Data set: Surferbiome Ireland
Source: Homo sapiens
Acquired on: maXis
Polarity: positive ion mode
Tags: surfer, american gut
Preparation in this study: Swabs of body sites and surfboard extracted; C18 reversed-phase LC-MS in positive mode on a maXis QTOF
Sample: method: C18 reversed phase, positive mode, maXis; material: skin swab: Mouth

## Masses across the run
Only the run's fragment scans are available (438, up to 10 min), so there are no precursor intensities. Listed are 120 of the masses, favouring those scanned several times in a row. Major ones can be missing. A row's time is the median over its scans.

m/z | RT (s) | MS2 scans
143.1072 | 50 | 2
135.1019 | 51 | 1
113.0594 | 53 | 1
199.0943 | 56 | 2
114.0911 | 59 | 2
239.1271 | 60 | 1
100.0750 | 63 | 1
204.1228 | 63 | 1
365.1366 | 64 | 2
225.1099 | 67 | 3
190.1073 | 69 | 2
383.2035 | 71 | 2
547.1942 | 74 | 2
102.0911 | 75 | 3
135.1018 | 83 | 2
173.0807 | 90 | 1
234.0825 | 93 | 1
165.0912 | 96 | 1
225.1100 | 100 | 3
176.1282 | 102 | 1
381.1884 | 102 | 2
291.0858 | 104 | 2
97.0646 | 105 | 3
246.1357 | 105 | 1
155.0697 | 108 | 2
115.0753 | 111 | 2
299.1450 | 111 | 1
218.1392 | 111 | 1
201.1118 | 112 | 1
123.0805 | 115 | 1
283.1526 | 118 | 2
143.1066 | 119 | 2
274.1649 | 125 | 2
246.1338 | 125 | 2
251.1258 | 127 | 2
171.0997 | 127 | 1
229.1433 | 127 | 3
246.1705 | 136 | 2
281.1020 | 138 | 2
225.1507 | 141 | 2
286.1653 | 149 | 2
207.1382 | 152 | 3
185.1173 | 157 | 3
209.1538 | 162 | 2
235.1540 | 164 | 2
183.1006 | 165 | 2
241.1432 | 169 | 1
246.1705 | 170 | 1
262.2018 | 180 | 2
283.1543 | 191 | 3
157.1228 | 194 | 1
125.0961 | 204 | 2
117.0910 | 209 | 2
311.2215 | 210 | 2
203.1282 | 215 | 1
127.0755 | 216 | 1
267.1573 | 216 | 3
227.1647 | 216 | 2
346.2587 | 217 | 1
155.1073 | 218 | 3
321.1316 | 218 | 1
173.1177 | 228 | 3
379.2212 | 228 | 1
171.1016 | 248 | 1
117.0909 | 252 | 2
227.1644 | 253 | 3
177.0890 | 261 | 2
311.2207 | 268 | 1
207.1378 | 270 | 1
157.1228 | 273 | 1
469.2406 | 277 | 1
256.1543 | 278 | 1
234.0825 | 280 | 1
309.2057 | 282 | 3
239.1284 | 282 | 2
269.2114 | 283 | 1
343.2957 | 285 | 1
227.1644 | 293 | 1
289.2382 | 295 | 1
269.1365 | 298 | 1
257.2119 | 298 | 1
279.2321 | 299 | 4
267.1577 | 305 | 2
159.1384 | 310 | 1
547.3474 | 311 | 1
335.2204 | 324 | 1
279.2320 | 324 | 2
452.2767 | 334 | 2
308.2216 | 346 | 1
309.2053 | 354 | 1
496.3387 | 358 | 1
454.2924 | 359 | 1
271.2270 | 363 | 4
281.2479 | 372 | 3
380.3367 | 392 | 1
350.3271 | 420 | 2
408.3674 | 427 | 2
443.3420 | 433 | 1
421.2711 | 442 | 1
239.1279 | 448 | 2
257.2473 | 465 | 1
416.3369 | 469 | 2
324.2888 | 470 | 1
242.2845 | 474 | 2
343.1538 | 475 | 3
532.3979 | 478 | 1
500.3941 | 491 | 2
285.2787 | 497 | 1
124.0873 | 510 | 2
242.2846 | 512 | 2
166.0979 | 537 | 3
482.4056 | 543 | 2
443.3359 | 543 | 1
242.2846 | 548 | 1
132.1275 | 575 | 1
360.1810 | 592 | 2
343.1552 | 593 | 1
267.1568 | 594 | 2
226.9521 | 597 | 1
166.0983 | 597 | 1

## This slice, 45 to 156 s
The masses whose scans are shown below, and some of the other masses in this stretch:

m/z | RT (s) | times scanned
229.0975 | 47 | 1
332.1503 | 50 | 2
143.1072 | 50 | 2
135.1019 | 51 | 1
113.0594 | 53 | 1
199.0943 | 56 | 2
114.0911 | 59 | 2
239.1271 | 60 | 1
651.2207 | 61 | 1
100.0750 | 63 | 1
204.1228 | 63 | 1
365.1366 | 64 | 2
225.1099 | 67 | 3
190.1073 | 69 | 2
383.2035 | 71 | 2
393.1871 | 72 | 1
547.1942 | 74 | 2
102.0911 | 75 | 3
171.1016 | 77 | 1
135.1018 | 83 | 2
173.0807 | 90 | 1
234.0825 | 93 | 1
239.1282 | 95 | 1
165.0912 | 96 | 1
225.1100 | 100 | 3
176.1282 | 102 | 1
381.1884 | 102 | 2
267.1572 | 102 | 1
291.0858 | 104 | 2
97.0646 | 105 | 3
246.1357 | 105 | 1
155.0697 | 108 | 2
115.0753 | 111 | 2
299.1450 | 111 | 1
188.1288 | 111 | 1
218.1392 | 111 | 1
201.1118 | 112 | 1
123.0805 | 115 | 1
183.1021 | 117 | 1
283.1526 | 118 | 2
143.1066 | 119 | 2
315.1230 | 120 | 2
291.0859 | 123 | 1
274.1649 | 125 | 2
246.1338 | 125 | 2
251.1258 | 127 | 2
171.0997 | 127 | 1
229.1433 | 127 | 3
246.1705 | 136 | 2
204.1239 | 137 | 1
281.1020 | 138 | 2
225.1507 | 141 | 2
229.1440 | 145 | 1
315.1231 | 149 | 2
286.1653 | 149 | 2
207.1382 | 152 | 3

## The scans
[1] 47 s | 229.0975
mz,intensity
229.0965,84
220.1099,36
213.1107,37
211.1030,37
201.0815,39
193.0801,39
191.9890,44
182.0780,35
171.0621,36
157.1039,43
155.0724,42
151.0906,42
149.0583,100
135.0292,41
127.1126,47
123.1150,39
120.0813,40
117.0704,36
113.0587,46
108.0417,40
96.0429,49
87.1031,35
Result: By mass alone: 120.0813 C8H10N+, 117.0704 C9H9+. Often a marker: 120.0813 (phenylalanine immonium); isomers are possible.

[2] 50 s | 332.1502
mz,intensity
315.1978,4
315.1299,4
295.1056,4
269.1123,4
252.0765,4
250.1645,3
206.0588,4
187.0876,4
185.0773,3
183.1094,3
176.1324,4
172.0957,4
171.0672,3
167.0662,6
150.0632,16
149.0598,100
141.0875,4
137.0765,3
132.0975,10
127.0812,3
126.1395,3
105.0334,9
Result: The ion is C18H22NO5+.
Fragment ions:
- 149.0598 C9H9O2+
- 105.0334 C7H5O+

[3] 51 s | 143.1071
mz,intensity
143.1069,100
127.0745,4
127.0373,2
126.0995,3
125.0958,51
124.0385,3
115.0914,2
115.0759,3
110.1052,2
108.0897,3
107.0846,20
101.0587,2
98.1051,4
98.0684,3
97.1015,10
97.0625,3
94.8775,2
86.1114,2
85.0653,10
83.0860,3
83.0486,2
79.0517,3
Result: Ion C8H15O2+, likely [M+H]+ of C8H14O2; structure open.
Candidates for C8H14O2 [M+H]+, with the chance of each:
- gamma-Octanolactone, CCCCC1CCC(=O)O1 (0.10)
- 3,6-Octanedione, CCC(=O)CCC(=O)CC (0.04)
- 6-methylheptane-2,5-dione, CC(=O)CCC(=O)C(C)C (0.04)
- 3-methylheptane-2,6-dione, CC(=O)CCC(C)C(C)=O (0.03)
- 2,5-Octanedione, CCCC(=O)CCC(C)=O (0.03)
- none of these (0.76)
Fragment ions:
- 143.1069 precursor
- 127.0745 C7H11O2+ loss of CH4
- 125.0958 C8H13O+ loss of H2O
- 115.0759 C6H11O2+ loss of C2H4
- 107.0846 C8H11+ loss of 2 H2O
- 97.1015 C7H13+ loss of CH2O2
- 85.0653 C5H9O+ loss of C3H6O
- 83.0860 C6H11+ loss of C2H4O2
- 83.0486 C5H7O+ loss of C3H8O

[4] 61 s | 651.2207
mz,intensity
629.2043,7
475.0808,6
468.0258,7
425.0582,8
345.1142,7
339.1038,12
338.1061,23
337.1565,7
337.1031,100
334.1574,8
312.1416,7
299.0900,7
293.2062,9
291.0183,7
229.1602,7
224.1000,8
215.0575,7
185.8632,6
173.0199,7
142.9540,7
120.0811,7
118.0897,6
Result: [2M+Na]+ of C18H18O5; best candidate, uncertain: Diethylene glycol dibenzoate, O=C(OCCOCCOC(=O)c1ccccc1)c1ccccc1. Another ion of the same compound would help confirm this.
Fragment ions:
- 475.0808 C27H16NaO7+
- 337.1565 C23H22NaO+
- 173.0199 C8H6NaO3+

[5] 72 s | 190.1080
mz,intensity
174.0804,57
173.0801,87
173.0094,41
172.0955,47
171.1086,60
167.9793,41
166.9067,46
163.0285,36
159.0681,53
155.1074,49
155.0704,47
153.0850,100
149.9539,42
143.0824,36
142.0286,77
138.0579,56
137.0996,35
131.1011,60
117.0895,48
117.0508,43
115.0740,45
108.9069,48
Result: Tentative composition C8H16NO4+. Some main peaks are unassigned, so the spectrum may be mixed.

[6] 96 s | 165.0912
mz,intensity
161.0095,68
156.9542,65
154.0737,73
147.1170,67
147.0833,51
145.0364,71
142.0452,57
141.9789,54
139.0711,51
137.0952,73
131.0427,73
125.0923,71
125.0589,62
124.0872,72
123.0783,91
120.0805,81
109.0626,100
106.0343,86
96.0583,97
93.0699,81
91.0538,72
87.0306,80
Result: Losses from the precursor: CO to 137.0952. By mass alone: 120.0805 C8H10N+, 93.0699 C7H9+, 91.0538 C7H7+. Often a marker: 120.0805 (phenylalanine immonium), 91.0538 (benzyl or tropylium); isomers are possible.

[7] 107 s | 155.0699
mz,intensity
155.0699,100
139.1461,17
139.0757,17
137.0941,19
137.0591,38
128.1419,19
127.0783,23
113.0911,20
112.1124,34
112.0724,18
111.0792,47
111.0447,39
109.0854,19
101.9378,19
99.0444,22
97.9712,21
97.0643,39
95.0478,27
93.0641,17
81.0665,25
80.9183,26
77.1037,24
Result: Tentative composition C8H11O3+.

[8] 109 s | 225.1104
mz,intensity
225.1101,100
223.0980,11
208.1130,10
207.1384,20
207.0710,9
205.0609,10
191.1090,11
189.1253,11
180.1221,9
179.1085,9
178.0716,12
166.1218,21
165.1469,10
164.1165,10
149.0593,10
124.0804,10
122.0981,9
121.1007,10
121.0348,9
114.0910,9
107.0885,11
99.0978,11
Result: Tentative composition C10H18NaO4+. The call may need more than this one scan.

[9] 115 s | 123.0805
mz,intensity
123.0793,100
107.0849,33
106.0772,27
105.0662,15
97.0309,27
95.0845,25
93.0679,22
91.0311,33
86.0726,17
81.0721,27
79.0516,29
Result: Ion C8H11O+, likely [M+H]+ of C8H10O; structure open.

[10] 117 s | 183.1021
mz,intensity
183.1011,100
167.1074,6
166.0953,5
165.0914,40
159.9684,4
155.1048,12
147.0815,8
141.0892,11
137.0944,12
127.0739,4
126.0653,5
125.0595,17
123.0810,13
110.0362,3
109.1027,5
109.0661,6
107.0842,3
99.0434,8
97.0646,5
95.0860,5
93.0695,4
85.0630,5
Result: Ion C10H15O3+, likely [M+H]+ of C10H14O3; structure open.
Fragment ions:
- 183.1011 precursor
- 165.0914 C10H13O2+ loss of H2O
- 147.0815 C10H11O+ loss of 2 H2O
- 125.0595 C7H9O2+ loss of C3H6O
- 123.0810 C8H11O+ loss of C2H4O2
- 99.0434 C5H7O2+ loss of C5H8O
- 97.0646 C6H9O+ loss of C4H6O2
- 95.0860 C7H11+ loss of C3H4O3
- 93.0695 C7H9+ loss of C3H6O3

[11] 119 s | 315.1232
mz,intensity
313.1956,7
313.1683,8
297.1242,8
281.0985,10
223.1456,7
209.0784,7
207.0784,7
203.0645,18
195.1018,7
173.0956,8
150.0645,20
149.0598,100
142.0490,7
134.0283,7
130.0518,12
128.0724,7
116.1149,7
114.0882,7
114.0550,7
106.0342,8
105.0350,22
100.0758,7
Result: Tentatively Diethylene glycol dibenzoate, O=C(OCCOCCOC(=O)c1ccccc1)c1ccccc1 or a related isomer (C18H18O5, [M+H]+).
Candidates for C18H18O5 [M+H]+, with the chance of each:
- Diethylene glycol dibenzoate, O=C(OCCOCCOC(=O)c1ccccc1)c1ccccc1 (0.43)
- none of these (0.57)
Fragment ions:
- 195.1018 C11H15O3+
- 173.0956 C12H13O+
- 149.0598 C9H9O2+

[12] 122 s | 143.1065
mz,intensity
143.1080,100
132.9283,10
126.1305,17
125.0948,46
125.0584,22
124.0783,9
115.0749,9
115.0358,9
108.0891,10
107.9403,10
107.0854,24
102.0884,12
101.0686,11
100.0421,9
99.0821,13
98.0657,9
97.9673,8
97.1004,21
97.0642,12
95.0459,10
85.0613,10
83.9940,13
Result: The ion is C8H15O2+.

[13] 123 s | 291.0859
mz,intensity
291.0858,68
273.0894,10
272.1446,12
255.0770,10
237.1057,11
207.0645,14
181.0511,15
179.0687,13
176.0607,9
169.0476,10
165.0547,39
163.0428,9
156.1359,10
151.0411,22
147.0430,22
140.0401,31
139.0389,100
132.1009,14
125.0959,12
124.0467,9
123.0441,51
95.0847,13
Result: The ion is C15H15O6+.
Candidates for C15H14O6 [M+H]+, with the chance of each:
- epicatechin, Oc1cc(O)c2c(c1)OC(c1ccc(O)c(O)c1)C(O)C2 (0.24)
- 2-(2,3-dihydroxyphenyl)-3,4-dihydro-2H-chromene-3,5,7-triol, Oc1cc(O)c2c(c1)OC(c1cccc(O)c1O)C(O)C2 (0.07)
- 3`,4,4`,5,7-Pentahydroxyflavan, Oc1cc(O)c2c(c1)OC(c1ccc(O)c(O)c1)CC2O (0.05)
- none of these (0.64)
Fragment ions:
- 291.0858 precursor
- 207.0645 C11H11O4+ loss of C4H4O2
- 165.0547 C9H9O3+
- 139.0389 C7H7O3+
- 123.0441 C7H7O2+
- 95.0847 C7H11+

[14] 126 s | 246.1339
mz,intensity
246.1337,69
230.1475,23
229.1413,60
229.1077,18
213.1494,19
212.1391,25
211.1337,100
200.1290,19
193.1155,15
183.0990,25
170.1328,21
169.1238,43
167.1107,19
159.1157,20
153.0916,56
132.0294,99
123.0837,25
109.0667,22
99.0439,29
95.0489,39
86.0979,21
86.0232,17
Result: Tentative composition C11H20NO5+. Some main peaks are unassigned, so the spectrum may be mixed.

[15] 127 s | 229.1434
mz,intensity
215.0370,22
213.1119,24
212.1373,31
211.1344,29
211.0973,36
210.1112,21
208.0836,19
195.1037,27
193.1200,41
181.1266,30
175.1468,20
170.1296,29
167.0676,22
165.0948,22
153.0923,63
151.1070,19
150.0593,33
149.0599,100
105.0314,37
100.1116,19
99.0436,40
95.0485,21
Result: Tentative composition C12H21O4+. Some main peaks are unassigned, so the spectrum may be mixed.

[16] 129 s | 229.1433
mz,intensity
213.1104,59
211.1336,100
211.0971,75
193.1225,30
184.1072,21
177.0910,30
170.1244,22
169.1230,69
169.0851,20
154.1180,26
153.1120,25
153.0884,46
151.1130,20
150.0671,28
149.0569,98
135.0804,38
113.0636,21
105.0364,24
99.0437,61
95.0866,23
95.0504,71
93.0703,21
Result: The ion is C12H21O4+.

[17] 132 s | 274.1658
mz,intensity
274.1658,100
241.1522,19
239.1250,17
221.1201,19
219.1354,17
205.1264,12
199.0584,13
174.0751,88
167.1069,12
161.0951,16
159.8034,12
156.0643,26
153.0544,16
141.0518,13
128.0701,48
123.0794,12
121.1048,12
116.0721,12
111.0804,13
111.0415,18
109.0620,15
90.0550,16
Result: Tentative composition C13H24NO5+. The call may need more than this one scan.

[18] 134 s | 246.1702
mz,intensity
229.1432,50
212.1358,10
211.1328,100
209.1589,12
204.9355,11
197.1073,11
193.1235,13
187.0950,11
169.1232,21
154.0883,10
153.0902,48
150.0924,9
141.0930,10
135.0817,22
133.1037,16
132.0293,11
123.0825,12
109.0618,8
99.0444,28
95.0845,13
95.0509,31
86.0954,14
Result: Ion C12H24NO4+, likely [M+NH4]+ of C12H20O4; structure open.
Fragment ions:
- 229.1432 C12H21O4+ loss of NH3
- 211.1328 C12H19O3+ loss of H2O + NH3
- 193.1235 C12H17O2+ loss of 2 H2O + NH3
- 169.1232 C10H17O2+ loss of C2H7NO2
- 153.0902 C9H13O2+
- 99.0444 C5H7O2+
- 95.0845 C7H11+

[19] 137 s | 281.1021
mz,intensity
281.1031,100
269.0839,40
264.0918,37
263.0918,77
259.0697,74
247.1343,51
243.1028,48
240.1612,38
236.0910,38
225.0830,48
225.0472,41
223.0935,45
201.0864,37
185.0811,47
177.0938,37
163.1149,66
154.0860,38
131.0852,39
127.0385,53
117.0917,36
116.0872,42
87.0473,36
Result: Tentative composition C14H17O6+. Some main peaks are unassigned, so the spectrum may be mixed.

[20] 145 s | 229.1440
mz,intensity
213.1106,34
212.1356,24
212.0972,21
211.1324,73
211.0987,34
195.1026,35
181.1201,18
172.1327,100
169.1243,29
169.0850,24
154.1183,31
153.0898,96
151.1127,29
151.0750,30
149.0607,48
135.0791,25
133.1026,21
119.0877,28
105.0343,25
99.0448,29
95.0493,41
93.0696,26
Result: Tentative composition C12H21O4+.

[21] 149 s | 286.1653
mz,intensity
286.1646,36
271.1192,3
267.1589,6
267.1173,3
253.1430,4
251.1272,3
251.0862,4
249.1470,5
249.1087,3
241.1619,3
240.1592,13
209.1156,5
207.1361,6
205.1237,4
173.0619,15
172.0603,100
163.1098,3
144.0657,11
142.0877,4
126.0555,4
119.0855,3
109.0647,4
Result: Tentative composition C14H24NO5+. This scan alone may not settle the call.
Fragment ions:
- 286.1646 precursor
- 240.1592 C13H22NO3+ loss of CH2O2
- 172.0603 C7H10NO4+
- 144.0657 C6H10NO3+

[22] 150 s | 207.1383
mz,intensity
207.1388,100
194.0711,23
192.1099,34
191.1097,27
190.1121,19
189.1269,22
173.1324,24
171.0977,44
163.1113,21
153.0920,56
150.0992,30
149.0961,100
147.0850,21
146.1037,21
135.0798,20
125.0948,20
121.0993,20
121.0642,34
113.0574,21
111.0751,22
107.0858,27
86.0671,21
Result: The ion is C13H19O2+.

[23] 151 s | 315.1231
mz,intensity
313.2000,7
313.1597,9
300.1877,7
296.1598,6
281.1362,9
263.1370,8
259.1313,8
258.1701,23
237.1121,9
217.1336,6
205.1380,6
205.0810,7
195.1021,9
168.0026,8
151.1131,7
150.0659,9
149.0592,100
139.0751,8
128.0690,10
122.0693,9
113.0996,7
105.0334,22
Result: Ion C18H19O5+, likely [M+H]+ of C18H18O5; structure open.
Candidates for C18H18O5 [M+H]+, with the chance of each:
- Diethylene glycol dibenzoate, O=C(OCCOCCOC(=O)c1ccccc1)c1ccccc1 (0.34)
- none of these (0.66)
Fragment ions:
- 259.1313 C16H19O3+ loss of C2O2
- 195.1021 C11H15O3+
- 149.0592 C9H9O2+
- 139.0751 C8H11O2+
- 105.0334 C7H5O+

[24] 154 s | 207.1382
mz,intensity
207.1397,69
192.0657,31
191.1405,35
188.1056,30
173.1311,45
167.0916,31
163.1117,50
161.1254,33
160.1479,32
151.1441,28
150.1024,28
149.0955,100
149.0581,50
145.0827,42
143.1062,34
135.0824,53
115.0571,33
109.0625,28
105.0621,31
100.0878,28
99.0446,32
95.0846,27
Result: By mass alone: 99.0446 C5H7O2+.

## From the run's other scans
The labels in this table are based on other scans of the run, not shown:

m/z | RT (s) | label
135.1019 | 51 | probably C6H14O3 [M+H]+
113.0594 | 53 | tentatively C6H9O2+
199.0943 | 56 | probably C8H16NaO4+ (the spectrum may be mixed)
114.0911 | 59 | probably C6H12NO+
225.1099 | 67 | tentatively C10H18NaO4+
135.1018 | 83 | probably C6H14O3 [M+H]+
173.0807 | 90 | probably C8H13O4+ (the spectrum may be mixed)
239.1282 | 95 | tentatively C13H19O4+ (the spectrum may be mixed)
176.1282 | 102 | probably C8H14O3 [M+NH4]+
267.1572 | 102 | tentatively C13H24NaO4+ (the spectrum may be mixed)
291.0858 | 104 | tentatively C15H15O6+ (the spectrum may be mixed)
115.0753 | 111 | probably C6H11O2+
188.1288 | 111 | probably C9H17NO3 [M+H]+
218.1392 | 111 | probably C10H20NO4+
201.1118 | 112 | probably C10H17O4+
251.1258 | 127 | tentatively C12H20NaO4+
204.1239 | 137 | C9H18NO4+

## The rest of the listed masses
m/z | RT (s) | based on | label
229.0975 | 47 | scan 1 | unassigned
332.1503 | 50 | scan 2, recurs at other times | C18H22NO5+ (perhaps background, or a peak's tail)
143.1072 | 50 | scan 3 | probably C8H14O2 [M+H]+
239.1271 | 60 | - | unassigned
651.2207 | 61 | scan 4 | tentatively Diethylene glycol dibenzoate, C18H18O5 [2M+Na]+, usually a lab contaminant
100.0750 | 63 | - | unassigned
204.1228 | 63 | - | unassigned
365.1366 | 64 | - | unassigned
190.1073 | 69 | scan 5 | tentatively C8H16NO4+ (the spectrum may be mixed)
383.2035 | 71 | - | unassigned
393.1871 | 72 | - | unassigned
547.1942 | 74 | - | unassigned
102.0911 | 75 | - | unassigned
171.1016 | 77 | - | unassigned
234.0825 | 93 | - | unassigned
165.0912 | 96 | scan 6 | unassigned
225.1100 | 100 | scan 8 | tentatively C10H18NaO4+
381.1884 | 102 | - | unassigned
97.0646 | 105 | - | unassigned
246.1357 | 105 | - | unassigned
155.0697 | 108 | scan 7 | tentatively C8H11O3+
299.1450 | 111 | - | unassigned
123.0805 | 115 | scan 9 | probably C8H10O [M+H]+
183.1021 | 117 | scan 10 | probably C10H14O3 [M+H]+
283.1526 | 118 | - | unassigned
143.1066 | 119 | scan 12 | probably C8H15O2+
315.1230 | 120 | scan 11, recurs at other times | tentatively Diethylene glycol dibenzoate or an isomer, C18H18O5 [M+H]+, usually a lab contaminant (perhaps background, or a peak's tail)
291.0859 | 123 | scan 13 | C15H15O6+
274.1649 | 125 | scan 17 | tentatively C13H24NO5+
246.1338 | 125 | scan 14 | tentatively C11H20NO5+ (the spectrum may be mixed)
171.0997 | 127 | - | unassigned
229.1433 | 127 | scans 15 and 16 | tentatively C12H21O4+ (the spectrum may be mixed)
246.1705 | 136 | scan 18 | probably C12H20O4 [M+NH4]+
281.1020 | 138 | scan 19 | tentatively C14H17O6+ (the spectrum may be mixed)
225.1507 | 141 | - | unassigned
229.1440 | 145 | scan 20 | tentatively C12H21O4+
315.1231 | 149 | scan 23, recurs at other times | probably C18H18O5 [M+H]+ (perhaps background, or a peak's tail)
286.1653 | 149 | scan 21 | tentatively C14H24NO5+
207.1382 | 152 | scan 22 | probably C13H19O2+